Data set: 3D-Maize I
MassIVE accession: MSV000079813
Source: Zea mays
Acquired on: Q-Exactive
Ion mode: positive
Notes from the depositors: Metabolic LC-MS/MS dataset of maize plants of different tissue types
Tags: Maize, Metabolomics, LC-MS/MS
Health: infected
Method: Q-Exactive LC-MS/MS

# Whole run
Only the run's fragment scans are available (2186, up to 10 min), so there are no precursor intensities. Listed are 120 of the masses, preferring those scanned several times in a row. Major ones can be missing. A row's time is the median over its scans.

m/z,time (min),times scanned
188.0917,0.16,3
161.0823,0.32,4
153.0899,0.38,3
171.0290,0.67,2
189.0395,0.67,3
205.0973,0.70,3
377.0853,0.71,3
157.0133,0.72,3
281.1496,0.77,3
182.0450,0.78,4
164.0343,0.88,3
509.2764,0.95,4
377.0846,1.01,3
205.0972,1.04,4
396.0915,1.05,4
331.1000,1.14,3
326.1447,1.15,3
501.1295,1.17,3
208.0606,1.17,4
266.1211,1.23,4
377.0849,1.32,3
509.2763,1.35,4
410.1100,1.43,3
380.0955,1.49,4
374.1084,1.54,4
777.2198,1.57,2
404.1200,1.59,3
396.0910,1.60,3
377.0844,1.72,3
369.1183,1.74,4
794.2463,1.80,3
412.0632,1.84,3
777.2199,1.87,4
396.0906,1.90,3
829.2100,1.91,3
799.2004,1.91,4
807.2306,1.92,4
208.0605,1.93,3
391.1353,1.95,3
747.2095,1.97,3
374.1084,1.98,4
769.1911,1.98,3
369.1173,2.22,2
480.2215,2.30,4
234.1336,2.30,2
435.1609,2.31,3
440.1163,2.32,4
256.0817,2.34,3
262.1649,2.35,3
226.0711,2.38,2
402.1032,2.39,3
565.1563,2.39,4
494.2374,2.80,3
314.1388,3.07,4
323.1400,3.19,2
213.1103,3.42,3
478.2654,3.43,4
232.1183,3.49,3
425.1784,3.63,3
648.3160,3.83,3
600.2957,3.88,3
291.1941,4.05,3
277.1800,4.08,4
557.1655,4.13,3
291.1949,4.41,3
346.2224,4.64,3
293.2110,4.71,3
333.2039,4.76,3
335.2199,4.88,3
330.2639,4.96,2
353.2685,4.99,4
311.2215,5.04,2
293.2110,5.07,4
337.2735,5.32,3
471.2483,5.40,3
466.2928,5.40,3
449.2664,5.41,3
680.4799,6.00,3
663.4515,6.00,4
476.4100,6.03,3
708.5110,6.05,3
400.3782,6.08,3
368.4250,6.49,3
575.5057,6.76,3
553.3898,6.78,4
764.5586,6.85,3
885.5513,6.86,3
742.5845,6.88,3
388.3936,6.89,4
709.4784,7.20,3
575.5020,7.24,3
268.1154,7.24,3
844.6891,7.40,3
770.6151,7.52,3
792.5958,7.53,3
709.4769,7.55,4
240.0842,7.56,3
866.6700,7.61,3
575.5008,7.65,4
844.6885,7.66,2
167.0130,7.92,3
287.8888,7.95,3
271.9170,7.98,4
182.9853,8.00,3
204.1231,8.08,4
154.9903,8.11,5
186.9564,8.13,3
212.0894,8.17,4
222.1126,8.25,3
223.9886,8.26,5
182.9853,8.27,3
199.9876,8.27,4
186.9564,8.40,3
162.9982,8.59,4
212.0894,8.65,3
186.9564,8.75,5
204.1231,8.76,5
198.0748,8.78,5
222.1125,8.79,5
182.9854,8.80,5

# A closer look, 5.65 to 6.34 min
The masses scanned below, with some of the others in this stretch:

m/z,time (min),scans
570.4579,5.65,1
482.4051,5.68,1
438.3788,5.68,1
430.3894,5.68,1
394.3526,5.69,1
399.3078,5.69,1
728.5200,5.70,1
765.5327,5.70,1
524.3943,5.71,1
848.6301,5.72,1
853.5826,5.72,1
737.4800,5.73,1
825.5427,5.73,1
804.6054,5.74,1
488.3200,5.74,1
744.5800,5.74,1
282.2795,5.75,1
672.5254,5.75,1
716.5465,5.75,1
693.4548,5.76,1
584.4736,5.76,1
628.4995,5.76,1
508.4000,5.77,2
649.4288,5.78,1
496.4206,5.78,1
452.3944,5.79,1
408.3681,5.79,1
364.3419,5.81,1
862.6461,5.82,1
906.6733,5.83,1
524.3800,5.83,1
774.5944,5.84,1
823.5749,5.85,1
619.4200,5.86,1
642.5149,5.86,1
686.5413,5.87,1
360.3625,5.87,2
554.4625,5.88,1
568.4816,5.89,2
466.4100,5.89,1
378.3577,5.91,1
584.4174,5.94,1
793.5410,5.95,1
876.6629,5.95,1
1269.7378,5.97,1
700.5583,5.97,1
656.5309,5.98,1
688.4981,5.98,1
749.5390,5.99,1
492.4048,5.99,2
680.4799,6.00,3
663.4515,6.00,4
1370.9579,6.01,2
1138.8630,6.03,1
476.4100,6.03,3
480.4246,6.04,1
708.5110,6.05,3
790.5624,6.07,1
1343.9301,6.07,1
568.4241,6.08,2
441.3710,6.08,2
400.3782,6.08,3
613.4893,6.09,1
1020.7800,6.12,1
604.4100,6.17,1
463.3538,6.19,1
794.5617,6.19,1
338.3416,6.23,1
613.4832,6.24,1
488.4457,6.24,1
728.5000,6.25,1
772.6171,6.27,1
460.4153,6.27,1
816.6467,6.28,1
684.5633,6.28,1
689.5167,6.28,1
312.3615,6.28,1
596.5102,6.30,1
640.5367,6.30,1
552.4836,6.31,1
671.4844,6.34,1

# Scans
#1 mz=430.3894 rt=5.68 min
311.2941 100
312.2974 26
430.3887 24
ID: [M]+ of C25H52NO4; a weak lead is bis(2-hydroxyethyl)-methyl-(2-octadecanoyloxyethyl)azanium, CCCCCCCCCCCCCCCCCC(=O)OCC[N+](C)(CCO)CCO or something close to it.
Annotated peaks:
  311.2941 C20H39O2+
  430.3887 C25H52NO4+ precursor

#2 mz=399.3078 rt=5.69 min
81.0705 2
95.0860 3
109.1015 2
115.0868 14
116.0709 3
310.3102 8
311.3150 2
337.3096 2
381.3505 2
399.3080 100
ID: Ion formula C21H44NaO5+; adduct and structure open. This ion alone may not settle the call.

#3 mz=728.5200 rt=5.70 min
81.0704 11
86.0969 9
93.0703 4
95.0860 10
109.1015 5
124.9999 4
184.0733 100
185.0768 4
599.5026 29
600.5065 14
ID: Level 3: PC 32:3 | C40H74NO8P | [M+H]+. Only the total of carbons and double bonds is known.
Annotated peaks:
  81.0704 C6H9+
  86.0969 C5H12N+
  95.0860 C7H11+
  109.1015 C8H13+
  124.9999 C2H6O4P+
  184.0733 C5H15NO4P+
  599.5026 C39H67O4+

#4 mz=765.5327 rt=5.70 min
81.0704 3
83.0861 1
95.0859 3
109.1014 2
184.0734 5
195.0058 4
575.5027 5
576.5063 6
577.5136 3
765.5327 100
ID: Low-mass fragments fit 109.1014 C8H13+, 95.0859 C7H11+, 83.0861 C6H11+, 81.0704 C6H9+.

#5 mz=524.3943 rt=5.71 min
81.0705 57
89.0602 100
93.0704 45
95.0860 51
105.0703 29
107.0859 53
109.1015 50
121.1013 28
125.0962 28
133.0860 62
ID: C30H54NO6+; most likely C30H50O6 as [M+NH4]+. No structure assigned.
Annotated peaks:
  81.0705 C6H9+
  93.0704 C7H9+
  95.0860 C7H11+
  105.0703 C8H9+
  107.0859 C8H11+
  109.1015 C8H13+
  121.1013 C9H13+
  125.0962 C8H13O+

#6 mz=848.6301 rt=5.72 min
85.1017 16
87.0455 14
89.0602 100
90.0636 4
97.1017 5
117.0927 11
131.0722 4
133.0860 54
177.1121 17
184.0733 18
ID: C42H90NO15+; most likely C42H86O15 as [M+NH4]+. No structure assigned.
Candidates for C42H86O15 [M+NH4]+, with the chance of each:
  CCCCCCCCCCCCCCOCCOCCOCCOCCOCCOCCOCCOCCOCCOCCOCCOCCOCCOCCO, p=0.47
  something else, p=0.53
Annotated peaks:
  85.1017 C6H13+
  89.0602 C4H9O2+
  97.1017 C7H13+
  133.0860 C6H13O3+
  177.1121 C8H17O4+

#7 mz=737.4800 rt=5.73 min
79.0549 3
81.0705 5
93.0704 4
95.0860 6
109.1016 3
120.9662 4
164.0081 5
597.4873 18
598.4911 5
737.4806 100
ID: Best ion formula, uncertain: C36H74KO12+. This ion alone may not settle the call.
Annotated peaks:
  79.0549 C6H7+
  81.0705 C6H9+
  93.0704 C7H9+
  95.0860 C7H11+
  109.1016 C8H13+
  597.4873 C34H70KO5+
  737.4806 C36H74KO12+ precursor

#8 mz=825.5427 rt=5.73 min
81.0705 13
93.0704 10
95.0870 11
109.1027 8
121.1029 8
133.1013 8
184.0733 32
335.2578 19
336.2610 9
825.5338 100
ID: Low-mass fragments fit 133.1013 C10H13+, 93.0704 C7H9+, 81.0705 C6H9+.

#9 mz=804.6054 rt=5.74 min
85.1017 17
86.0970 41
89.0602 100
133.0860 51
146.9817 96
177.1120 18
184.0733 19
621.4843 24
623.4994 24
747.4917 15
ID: Ion formula C40H86NO14+; adduct and structure open. A better scan would help confirm this.
Annotated peaks:
  85.1017 C6H13+
  89.0602 C4H9O2+
  133.0860 C6H13O3+
  177.1120 C8H17O4+

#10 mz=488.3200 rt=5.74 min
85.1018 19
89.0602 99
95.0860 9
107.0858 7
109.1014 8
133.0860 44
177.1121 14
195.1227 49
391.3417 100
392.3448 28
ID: Ranked ion formulas (unconfirmed): C23H47NNaO8+, score 0.10. Low-mass fragments fit 133.0860 C6H13O3+, 109.1014 C8H13+, 107.0858 C8H11+, 95.0860 C7H11+, 89.0602 C4H9O2+, 85.1018 C6H13+. Commonly read as 133.0860 (polyethylene glycol unit), 89.0602 (polyethylene glycol unit), though other structures fit.

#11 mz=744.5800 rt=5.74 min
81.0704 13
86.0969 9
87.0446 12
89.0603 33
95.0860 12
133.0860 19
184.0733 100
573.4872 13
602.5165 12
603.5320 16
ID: Low-mass fragments fit 133.0860 C6H13O3+, 95.0860 C7H11+, 89.0603 C4H9O2+, 87.0446 C4H7O2+, 86.0969 C5H12N+, 81.0704 C6H9+. Commonly read as 133.0860 (polyethylene glycol unit), 89.0603 (polyethylene glycol unit), though other structures fit.

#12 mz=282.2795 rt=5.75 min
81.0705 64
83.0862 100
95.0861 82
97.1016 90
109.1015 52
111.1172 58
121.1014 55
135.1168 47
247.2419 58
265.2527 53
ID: Tentatively the lipid FA 18:1 amide (C18H35NO, [M+H]+).
Annotated peaks:
  81.0705 C6H9+
  83.0862 C6H11+
  95.0861 C7H11+
  97.1016 C7H13+
  109.1015 C8H13+
  111.1172 C8H15+
  121.1014 C9H13+
  135.1168 C10H15+
  247.2419 C18H31+ (loss of H2O + NH3)
  265.2527 C18H33O+ (loss of NH3)

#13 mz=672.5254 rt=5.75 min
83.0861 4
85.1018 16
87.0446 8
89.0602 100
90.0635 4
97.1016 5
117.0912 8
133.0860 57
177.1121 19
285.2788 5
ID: C34H74NO11+; most likely C34H70O11 as [M+NH4]+. No structure assigned.
Candidates for C34H70O11 [M+NH4]+, with the chance of each:
  CCCCCCCCCCCCCCOCCOCCOCCOCCOCCOCCOCCOCCOCCOCCO, p=0.28
  CCCCCCCCCCCCC(C)OCCOCCOCCOCCOCCOCCOCCOCCOCCOCCO (in silico), p=0.05
  something else, p=0.67
Annotated peaks:
  85.1018 C6H13+
  87.0446 C4H7O2+
  89.0602 C4H9O2+
  97.1016 C7H13+
  117.0912 C6H13O2+
  133.0860 C6H13O3+
  177.1121 C8H17O4+
  285.2788 C18H37O2+

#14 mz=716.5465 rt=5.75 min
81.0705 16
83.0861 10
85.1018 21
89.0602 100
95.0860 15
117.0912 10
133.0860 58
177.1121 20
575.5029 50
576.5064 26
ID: Low-mass fragments fit 133.0860 C6H13O3+, 117.0912 C6H13O2+, 95.0860 C7H11+, 89.0602 C4H9O2+, 85.1018 C6H13+, 83.0861 C6H11+, 81.0705 C6H9+. Commonly read as 133.0860 (polyethylene glycol unit), 89.0602 (polyethylene glycol unit), though other structures fit.

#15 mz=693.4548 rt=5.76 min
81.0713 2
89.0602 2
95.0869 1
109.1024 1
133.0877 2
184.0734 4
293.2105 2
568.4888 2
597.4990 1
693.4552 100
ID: Elutes with scan 13, and the two masses fit one molecule, C34H70O11, as [M+NH4]+ there and [M+K]+ here. Without that clue: Low-mass fragments fit 89.0602 C4H9O2+. Commonly read as 89.0602 (polyethylene glycol unit), though other structures fit.

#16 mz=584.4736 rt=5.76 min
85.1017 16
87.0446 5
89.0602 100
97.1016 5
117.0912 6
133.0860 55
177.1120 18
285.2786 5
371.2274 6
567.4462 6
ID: [M+NH4]+ of C30H62O9; a weak lead is CCCCCCCCCCCCCCOCCOCCOCCOCCOCCOCCOCCOCCO or something close to it.
Annotated peaks:
  85.1017 C6H13+
  87.0446 C4H7O2+
  89.0602 C4H9O2+
  97.1016 C7H13+
  117.0912 C6H13O2+
  133.0860 C6H13O3+
  177.1120 C8H17O4+
  285.2786 C18H37O2+
  371.2274 C16H35O9+
  567.4462 C30H63O9+ (loss of NH3)

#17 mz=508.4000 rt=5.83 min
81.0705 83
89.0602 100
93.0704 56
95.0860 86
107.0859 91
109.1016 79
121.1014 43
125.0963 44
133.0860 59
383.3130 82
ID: C30H54NO5+; most likely C30H50O5 as [M+NH4]+. No structure assigned.
Annotated peaks:
  81.0705 C6H9+
  93.0704 C7H9+
  95.0860 C7H11+
  107.0859 C8H11+
  109.1016 C8H13+
  121.1014 C9H13+
  125.0963 C8H13O+

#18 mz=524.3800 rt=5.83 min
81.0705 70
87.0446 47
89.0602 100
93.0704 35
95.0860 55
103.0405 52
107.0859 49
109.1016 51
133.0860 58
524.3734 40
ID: Ranked ion formulas (unconfirmed): C26H54NO9+, score 0.48. Low-mass fragments fit 133.0860 C6H13O3+, 109.1016 C8H13+, 107.0859 C8H11+, 95.0860 C7H11+, 93.0704 C7H9+, 89.0602 C4H9O2+, 87.0446 C4H7O2+, 81.0705 C6H9+. Commonly read as 133.0860 (polyethylene glycol unit), 89.0602 (polyethylene glycol unit), though other structures fit.

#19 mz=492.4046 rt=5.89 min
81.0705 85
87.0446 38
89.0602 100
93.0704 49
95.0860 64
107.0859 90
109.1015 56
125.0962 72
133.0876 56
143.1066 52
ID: C30H54NO4+; most likely C30H50O4 as [M+NH4]+. No structure assigned.
Candidates for C30H50O4 [M+NH4]+, with the chance of each:
  eichlerianic acid, C=C(C)C1CCC2(C)C(CCC3C(C4(C)CCC(C(C)(C)O)O4)CCC32C)C1(C)CCC(=O)O, p=0.25
  (3alphaOH,20S,24S)-3,19:20,24-Diepoxydammarane-3,25-diol, CC(C)(O)C1CCC(C)(C2CCC3(C)C2CCC2C45CCC(O)(OC4)C(C)(C)C5CCC23C)O1, p=0.04
  something else, p=0.71
Annotated peaks:
  81.0705 C6H9+
  87.0446 C4H7O2+
  93.0704 C7H9+
  95.0860 C7H11+
  107.0859 C8H11+
  109.1015 C8H13+
  125.0962 C8H13O+
  143.1066 C8H15O2+

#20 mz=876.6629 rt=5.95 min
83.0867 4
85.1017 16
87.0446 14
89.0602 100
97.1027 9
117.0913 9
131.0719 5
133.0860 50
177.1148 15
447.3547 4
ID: C44H94NO15+; most likely C44H90O15 as [M+NH4]+. No structure assigned.
Candidates for C44H90O15 [M+NH4]+, with the chance of each:
  CCCCCCCCCCCCCCCCOCCOCCOCCOCCOCCOCCOCCOCCOCCOCCOCCOCCOCCOCCO, p=0.43
  something else, p=0.57
Annotated peaks:
  85.1017 C6H13+
  87.0446 C4H7O2+
  89.0602 C4H9O2+
  117.0913 C6H13O2+
  133.0860 C6H13O3+
  177.1148 C11H15NO+•

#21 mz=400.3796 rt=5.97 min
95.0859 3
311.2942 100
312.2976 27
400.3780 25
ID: Ion formula C24H50NO3+; adduct and structure open.
Candidates for C24H50NO3 [M]+, with the chance of each:
  2-hydroxyethyl-dimethyl-(2-octadecanoyloxyethyl)azanium, CCCCCCCCCCCCCCCCCC(=O)OCC[N+](C)(C)CCO, p=0.42
  something else, p=0.58
Annotated peaks:
  311.2942 C20H39O2+ (loss of C4H11NO)
  400.3780 C24H50NO3+ precursor

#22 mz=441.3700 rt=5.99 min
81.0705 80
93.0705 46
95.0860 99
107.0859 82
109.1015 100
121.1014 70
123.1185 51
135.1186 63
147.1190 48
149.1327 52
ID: Ion formula C30H49O2+; adduct and structure open.
Candidates for C30H48O2 [M+H]+, with the chance of each:
  allobetulone, CC1(C)CCC23CCC4(C)C(CCC5C6(C)CCC(=O)C(C)(C)C6CCC54C)C2C1OC3, p=0.08
  Betulinaldehyde, C=C(C)C1CCC2(C=O)CCC3(C)C(CCC4C5(C)CCC(O)C(C)(C)C5CCC43C)C12, p=0.04
  CC1(C)CCC23CCC4(C)C(CCC5C6(C)C(=O)CCC(C)(C)C6CCC54C)C2C1OC3, p=0.04
  C=C(C=O)C1CCC2(C)CCC3(C)C(CCC4C5(C)CCC(O)C(C)(C)C5CCC43C)C12, p=0.03
  something else, p=0.81
Annotated peaks:
  81.0705 C6H9+
  93.0705 C7H9+
  95.0860 C7H11+
  107.0859 C8H11+
  109.1015 C8H13+
  121.1014 C9H13+
  149.1327 C11H17+

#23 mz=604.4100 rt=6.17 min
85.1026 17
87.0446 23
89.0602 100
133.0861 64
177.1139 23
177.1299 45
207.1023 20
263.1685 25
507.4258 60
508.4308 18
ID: Low-mass fragments fit 133.0861 C6H13O3+, 89.0602 C4H9O2+, 87.0446 C4H7O2+. Commonly read as 133.0861 (polyethylene glycol unit), 89.0602 (polyethylene glycol unit), though other structures fit.

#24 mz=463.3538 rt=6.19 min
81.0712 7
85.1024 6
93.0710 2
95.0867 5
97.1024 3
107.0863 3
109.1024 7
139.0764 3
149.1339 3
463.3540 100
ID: Ion formula C30H48NaO2+; adduct and structure open. This ion alone may not settle the call.

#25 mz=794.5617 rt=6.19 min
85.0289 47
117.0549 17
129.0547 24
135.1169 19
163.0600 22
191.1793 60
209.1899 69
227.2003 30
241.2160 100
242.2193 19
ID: C41H80NO13+; most likely C41H76O13 as [M+NH4]+. No structure assigned.
Annotated peaks:
  85.0289 C4H5O2+
  117.0549 C5H9O3+
  129.0547 C6H9O3+
  135.1169 C10H15+
  163.0600 C6H11O5+
  191.1793 C14H23+
  209.1899 C14H25O+
  227.2003 C14H27O2+
  241.2160 C15H29O2+

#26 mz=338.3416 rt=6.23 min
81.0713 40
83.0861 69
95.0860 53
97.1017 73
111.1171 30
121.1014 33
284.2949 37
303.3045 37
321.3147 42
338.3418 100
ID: C22H44NO+; most likely C22H43NO as [M+H]+. No structure assigned.
Annotated peaks:
  83.0861 C6H11+
  95.0860 C7H11+
  97.1017 C7H13+
  111.1171 C8H15+
  121.1014 C9H13+
  284.2949 C18H38NO+ (loss of C4H6)
  303.3045 C22H39+ (loss of H2O + NH3)
  321.3147 C22H41O+ (loss of NH3)
  338.3418 C22H44NO+ precursor

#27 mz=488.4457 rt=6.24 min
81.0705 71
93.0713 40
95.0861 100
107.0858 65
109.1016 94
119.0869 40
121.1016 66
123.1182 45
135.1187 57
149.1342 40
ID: C32H58NO2+; most likely C32H54O2 as [M+NH4]+. No structure assigned.
Annotated peaks:
  81.0705 C6H9+
  95.0861 C7H11+
  107.0858 C8H11+
  109.1016 C8H13+
  121.1016 C9H13+

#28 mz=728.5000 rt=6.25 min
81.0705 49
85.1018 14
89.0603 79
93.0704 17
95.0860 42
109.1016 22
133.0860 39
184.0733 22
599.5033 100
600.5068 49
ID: Low-mass fragments fit 133.0860 C6H13O3+, 109.1016 C8H13+, 95.0860 C7H11+, 93.0704 C7H9+, 89.0603 C4H9O2+, 85.1018 C6H13+, 81.0705 C6H9+. Commonly read as 133.0860 (polyethylene glycol unit), 89.0603 (polyethylene glycol unit), though other structures fit.

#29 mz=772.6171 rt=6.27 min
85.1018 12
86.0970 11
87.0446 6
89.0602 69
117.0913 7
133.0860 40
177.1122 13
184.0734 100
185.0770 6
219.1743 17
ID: Low-mass fragments fit 133.0860 C6H13O3+, 117.0913 C6H13O2+, 89.0602 C4H9O2+, 87.0446 C4H7O2+, 86.0970 C5H12N+, 85.1018 C6H13+. Commonly read as 133.0860 (polyethylene glycol unit), 89.0602 (polyethylene glycol unit), though other structures fit.

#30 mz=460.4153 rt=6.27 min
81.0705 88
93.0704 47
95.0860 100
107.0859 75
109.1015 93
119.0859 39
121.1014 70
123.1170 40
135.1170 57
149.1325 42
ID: C30H54NO2+; most likely C30H50O2 as [M+NH4]+. No structure assigned.
Candidates for C30H50O2 [M+NH4]+, with the chance of each:
  diepoxysqualene, CC(=CCCC=C(C)CCC=C(C)CCC1OC1(C)C)CCC=C(C)CCC1OC1(C)C, p=0.20
  CC(=CCCC=C(C)CCC1OC1(C)C)CCC=C(C)CCC=C(C)CCC1OC1(C)C, p=0.03
  something else, p=0.77
Annotated peaks:
  81.0705 C6H9+
  93.0704 C7H9+
  95.0860 C7H11+
  107.0859 C8H11+
  109.1015 C8H13+
  119.0859 C9H11+
  121.1014 C9H13+
  123.1170 C9H15+
  135.1170 C10H15+
  149.1325 C11H17+

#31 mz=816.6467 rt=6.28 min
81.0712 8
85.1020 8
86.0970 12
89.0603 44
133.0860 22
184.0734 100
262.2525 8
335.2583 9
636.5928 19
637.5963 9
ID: Level 3: PC 38:1 | C46H90NO8P | [M+H]+.
Annotated peaks:
  85.1020 C6H13+
  86.0970 C5H12N+
  184.0734 C5H15NO4P+
  262.2525 C18H32N+
  335.2583 C21H35O3+
  636.5928 C40H78NO4+

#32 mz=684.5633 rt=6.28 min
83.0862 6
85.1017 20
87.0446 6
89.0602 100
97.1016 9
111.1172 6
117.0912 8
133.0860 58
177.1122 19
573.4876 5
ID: [M+NH4]+ of C36H74O10; probably CCCCCCCCCCCCCCCCCCOCCOCCOCCOCCOCCOCCOCCOCCOCCO or a near isomer.
Annotated peaks:
  83.0862 C6H11+
  85.1017 C6H13+
  87.0446 C4H7O2+
  97.1016 C7H13+
  111.1172 C8H15+
  117.0912 C6H13O2+

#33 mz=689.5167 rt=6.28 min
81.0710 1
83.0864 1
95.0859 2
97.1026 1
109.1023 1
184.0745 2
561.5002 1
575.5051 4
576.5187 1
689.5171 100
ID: Elutes with scan 32, and together they fit one molecule, C36H74O10, as [M+NH4]+ there and [M+Na]+ here. From this scan alone: Low-mass fragments fit 95.0859 C7H11+, 83.0864 C6H11+.

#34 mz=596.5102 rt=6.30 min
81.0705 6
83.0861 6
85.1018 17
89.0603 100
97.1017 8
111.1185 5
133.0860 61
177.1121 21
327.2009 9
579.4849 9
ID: [M+NH4]+ of C32H66O8; a weak lead is CCCCCCCCCCCCCCCCCCOCCOCCOCCOCCOCCOCCOCCO or something close to it.
Annotated peaks:
  81.0705 C6H9+
  83.0861 C6H11+
  85.1018 C6H13+
  97.1017 C7H13+
  327.2009 C14H31O8+
  579.4849 C32H67O8+ (loss of NH3)

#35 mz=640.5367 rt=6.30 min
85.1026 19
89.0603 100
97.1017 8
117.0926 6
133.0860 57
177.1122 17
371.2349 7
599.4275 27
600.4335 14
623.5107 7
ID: [M+NH4]+ of C34H70O9; a weak lead is CCCCCCCCCCCCCCCCCCOCCOCCOCCOCCOCCOCCOCCOCCO or something close to it. Class: Organooxygen compounds. A better scan would help confirm this.
Annotated peaks:
  97.1017 C7H13+
  623.5107 C34H71O9+ (loss of NH3)

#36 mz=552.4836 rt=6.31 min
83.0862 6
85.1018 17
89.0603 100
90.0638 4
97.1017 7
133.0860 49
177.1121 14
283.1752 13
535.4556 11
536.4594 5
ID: [M+NH4]+ of C30H62O7; a weak lead is CCCCCCCCCCCCCCCCCCOCCOCCOCCOCCOCCOCCO or something close to it.
Annotated peaks:
  83.0862 C6H11+
  85.1018 C6H13+
  97.1017 C7H13+
  283.1752 C12H27O7+

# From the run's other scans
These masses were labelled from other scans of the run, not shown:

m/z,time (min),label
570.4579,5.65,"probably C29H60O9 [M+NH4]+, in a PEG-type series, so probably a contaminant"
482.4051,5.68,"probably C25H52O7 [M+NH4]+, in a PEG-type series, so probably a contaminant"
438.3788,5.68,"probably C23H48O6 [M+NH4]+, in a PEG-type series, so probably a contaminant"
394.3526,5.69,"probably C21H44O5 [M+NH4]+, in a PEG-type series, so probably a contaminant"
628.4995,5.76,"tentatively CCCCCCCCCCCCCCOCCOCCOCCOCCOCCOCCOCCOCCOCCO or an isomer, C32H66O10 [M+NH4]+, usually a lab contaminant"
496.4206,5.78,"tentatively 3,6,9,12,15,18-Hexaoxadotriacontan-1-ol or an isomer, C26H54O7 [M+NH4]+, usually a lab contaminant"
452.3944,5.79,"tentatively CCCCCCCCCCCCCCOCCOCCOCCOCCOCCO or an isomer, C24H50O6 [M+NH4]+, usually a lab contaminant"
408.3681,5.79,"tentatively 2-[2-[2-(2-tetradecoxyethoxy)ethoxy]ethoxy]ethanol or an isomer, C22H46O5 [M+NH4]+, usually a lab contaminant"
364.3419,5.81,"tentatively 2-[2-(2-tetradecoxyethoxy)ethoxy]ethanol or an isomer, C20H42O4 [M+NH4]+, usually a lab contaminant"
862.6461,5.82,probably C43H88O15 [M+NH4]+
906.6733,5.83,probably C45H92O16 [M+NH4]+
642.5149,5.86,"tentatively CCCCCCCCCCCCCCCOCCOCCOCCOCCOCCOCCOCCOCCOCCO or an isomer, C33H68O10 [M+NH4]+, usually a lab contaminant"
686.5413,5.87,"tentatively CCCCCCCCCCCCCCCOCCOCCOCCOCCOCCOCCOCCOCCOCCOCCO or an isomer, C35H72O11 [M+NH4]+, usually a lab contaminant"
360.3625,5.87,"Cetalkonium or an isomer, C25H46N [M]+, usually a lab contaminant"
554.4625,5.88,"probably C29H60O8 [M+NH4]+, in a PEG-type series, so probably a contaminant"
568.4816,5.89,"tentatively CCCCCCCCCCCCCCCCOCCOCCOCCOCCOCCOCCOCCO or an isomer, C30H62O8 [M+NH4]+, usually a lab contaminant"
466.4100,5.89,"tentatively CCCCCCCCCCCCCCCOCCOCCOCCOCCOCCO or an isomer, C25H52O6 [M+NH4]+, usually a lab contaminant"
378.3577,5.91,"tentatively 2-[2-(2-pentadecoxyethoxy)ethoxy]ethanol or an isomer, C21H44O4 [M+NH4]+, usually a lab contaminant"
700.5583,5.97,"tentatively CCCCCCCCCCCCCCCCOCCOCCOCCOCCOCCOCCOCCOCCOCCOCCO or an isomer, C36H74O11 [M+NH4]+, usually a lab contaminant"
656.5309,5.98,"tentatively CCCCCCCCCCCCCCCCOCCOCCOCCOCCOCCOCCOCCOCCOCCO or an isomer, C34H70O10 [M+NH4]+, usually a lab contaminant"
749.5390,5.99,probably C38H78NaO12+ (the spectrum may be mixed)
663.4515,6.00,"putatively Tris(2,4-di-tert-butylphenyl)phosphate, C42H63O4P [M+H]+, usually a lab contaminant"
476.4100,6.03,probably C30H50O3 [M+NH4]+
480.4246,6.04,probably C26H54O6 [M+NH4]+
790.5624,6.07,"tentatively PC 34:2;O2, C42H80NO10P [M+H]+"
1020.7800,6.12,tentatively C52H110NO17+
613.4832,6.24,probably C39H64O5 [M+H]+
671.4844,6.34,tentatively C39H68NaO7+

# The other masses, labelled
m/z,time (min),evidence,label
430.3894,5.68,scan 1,"tentatively bis(2-hydroxyethyl)-methyl-(2-octadecanoyloxyethyl)azanium or an isomer, C25H52NO4 [M]+, usually a lab contaminant"
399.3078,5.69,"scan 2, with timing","probably [M+Na]+ of the molecule that gives 394.3526 (C21H44O5), in a PEG-type series, so probably a contaminant"
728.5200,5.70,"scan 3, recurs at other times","PC 32:3, C40H74NO8P [M+H]+ (perhaps background, or a peak's tail)"
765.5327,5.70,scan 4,unlabelled
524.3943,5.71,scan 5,probably C30H50O6 [M+NH4]+
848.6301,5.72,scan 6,probably C42H86O15 [M+NH4]+
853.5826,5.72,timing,probably [M+Na]+ of the molecule that gives 848.6301 (C42H86O15)
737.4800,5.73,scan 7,tentatively C36H74KO12+
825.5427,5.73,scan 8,unlabelled
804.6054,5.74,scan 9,probably C40H86NO14+
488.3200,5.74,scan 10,unlabelled
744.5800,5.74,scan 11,unlabelled
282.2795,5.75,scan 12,"tentatively FA 18:1 amide, C18H35NO [M+H]+, usually a lab contaminant"
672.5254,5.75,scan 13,"probably C34H70O11 [M+NH4]+, in a PEG-type series, so probably a contaminant"
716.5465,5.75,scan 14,unlabelled
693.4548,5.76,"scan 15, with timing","probably [M+K]+ of the molecule that gives 672.5254 (C34H70O11), in a PEG-type series, so probably a contaminant"
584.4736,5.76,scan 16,"tentatively CCCCCCCCCCCCCCOCCOCCOCCOCCOCCOCCOCCOCCO or an isomer, C30H62O9 [M+NH4]+, usually a lab contaminant"
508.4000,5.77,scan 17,probably C30H50O5 [M+NH4]+
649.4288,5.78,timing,"probably [M+K]+ of the molecule that gives 628.4995 (tentatively CCCCCCCCCCCCCCOCCOCCOCCOCCOCCOCCOCCOCCOCCO or an isomer), usually a lab contaminant"
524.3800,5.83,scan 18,unlabelled
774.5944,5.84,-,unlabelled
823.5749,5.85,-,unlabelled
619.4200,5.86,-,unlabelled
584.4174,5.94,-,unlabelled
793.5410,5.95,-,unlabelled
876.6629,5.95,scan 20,probably C44H90O15 [M+NH4]+
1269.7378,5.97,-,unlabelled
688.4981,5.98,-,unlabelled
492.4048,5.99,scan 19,probably C30H50O4 [M+NH4]+
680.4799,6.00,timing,"probably [M+NH4]+ of the molecule that gives 663.4515 (putatively Tris(2,4-di-tert-butylphenyl)phosphate), usually a lab contaminant"
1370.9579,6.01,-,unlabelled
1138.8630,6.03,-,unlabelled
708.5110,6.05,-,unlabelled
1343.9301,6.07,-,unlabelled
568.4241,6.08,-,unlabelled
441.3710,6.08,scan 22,C30H49O2+
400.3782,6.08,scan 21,C24H50NO3+
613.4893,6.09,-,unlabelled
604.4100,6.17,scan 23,unlabelled
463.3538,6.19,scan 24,probably C30H48NaO2+
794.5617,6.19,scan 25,probably C41H76O13 [M+NH4]+
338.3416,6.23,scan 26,probably C22H43NO [M+H]+
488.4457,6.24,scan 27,probably C32H54O2 [M+NH4]+
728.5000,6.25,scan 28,unlabelled
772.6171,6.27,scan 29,unlabelled
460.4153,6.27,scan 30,probably C30H50O2 [M+NH4]+
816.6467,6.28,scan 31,"PC 38:1, C46H90NO8P [M+H]+"
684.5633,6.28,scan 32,"likely CCCCCCCCCCCCCCCCCCOCCOCCOCCOCCOCCOCCOCCOCCOCCO or an isomer, C36H74O10 [M+NH4]+, usually a lab contaminant"
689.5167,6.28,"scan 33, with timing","probably [M+Na]+ of the molecule that gives 684.5633 (C36H74O10), usually a lab contaminant"
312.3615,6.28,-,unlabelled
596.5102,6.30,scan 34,"tentatively CCCCCCCCCCCCCCCCCCOCCOCCOCCOCCOCCOCCOCCO or an isomer, C32H66O8 [M+NH4]+, usually a lab contaminant"
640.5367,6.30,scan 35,"tentatively CCCCCCCCCCCCCCCCCCOCCOCCOCCOCCOCCOCCOCCOCCO or an isomer, C34H70O9 [M+NH4]+, usually a lab contaminant"
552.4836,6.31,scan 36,"tentatively CCCCCCCCCCCCCCCCCCOCCOCCOCCOCCOCCOCCO or an isomer, C30H62O7 [M+NH4]+, usually a lab contaminant"

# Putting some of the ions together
- At 5.69 min, 2 masses probably come from one molecule, C21H44O5, in a PEG-type series, so probably a contaminant: 394.3526 [M+NH4]+ and 399.3078 [M+Na]+.
- At 5.72 min, 2 masses probably come from one molecule, C42H86O15: 848.6301 [M+NH4]+ and 853.5826 [M+Na]+.
- At 5.75 min, 2 masses probably come from one molecule, C34H70O11, in a PEG-type series, so probably a contaminant: 672.5254 [M+NH4]+ and 693.4548 [M+K]+.
- At 5.76 min, 2 masses probably come from one molecule, tentatively CCCCCCCCCCCCCCOCCOCCOCCOCCOCCOCCOCCOCCOCCO or an isomer (C32H66O10), usually a lab contaminant: 628.4995 [M+NH4]+ and 649.4288 [M+K]+.
- At 6.00 min, 2 masses probably come from one molecule, putatively Tris(2,4-di-tert-butylphenyl)phosphate (C42H63O4P), usually a lab contaminant: 663.4515 [M+H]+ and 680.4799 [M+NH4]+.
- At 6.28 min, 2 masses probably come from one molecule, likely CCCCCCCCCCCCCCCCCCOCCOCCOCCOCCOCCOCCOCCOCCOCCO or an isomer (C36H74O10), usually a lab contaminant: 684.5633 [M+NH4]+ and 689.5167 [M+Na]+.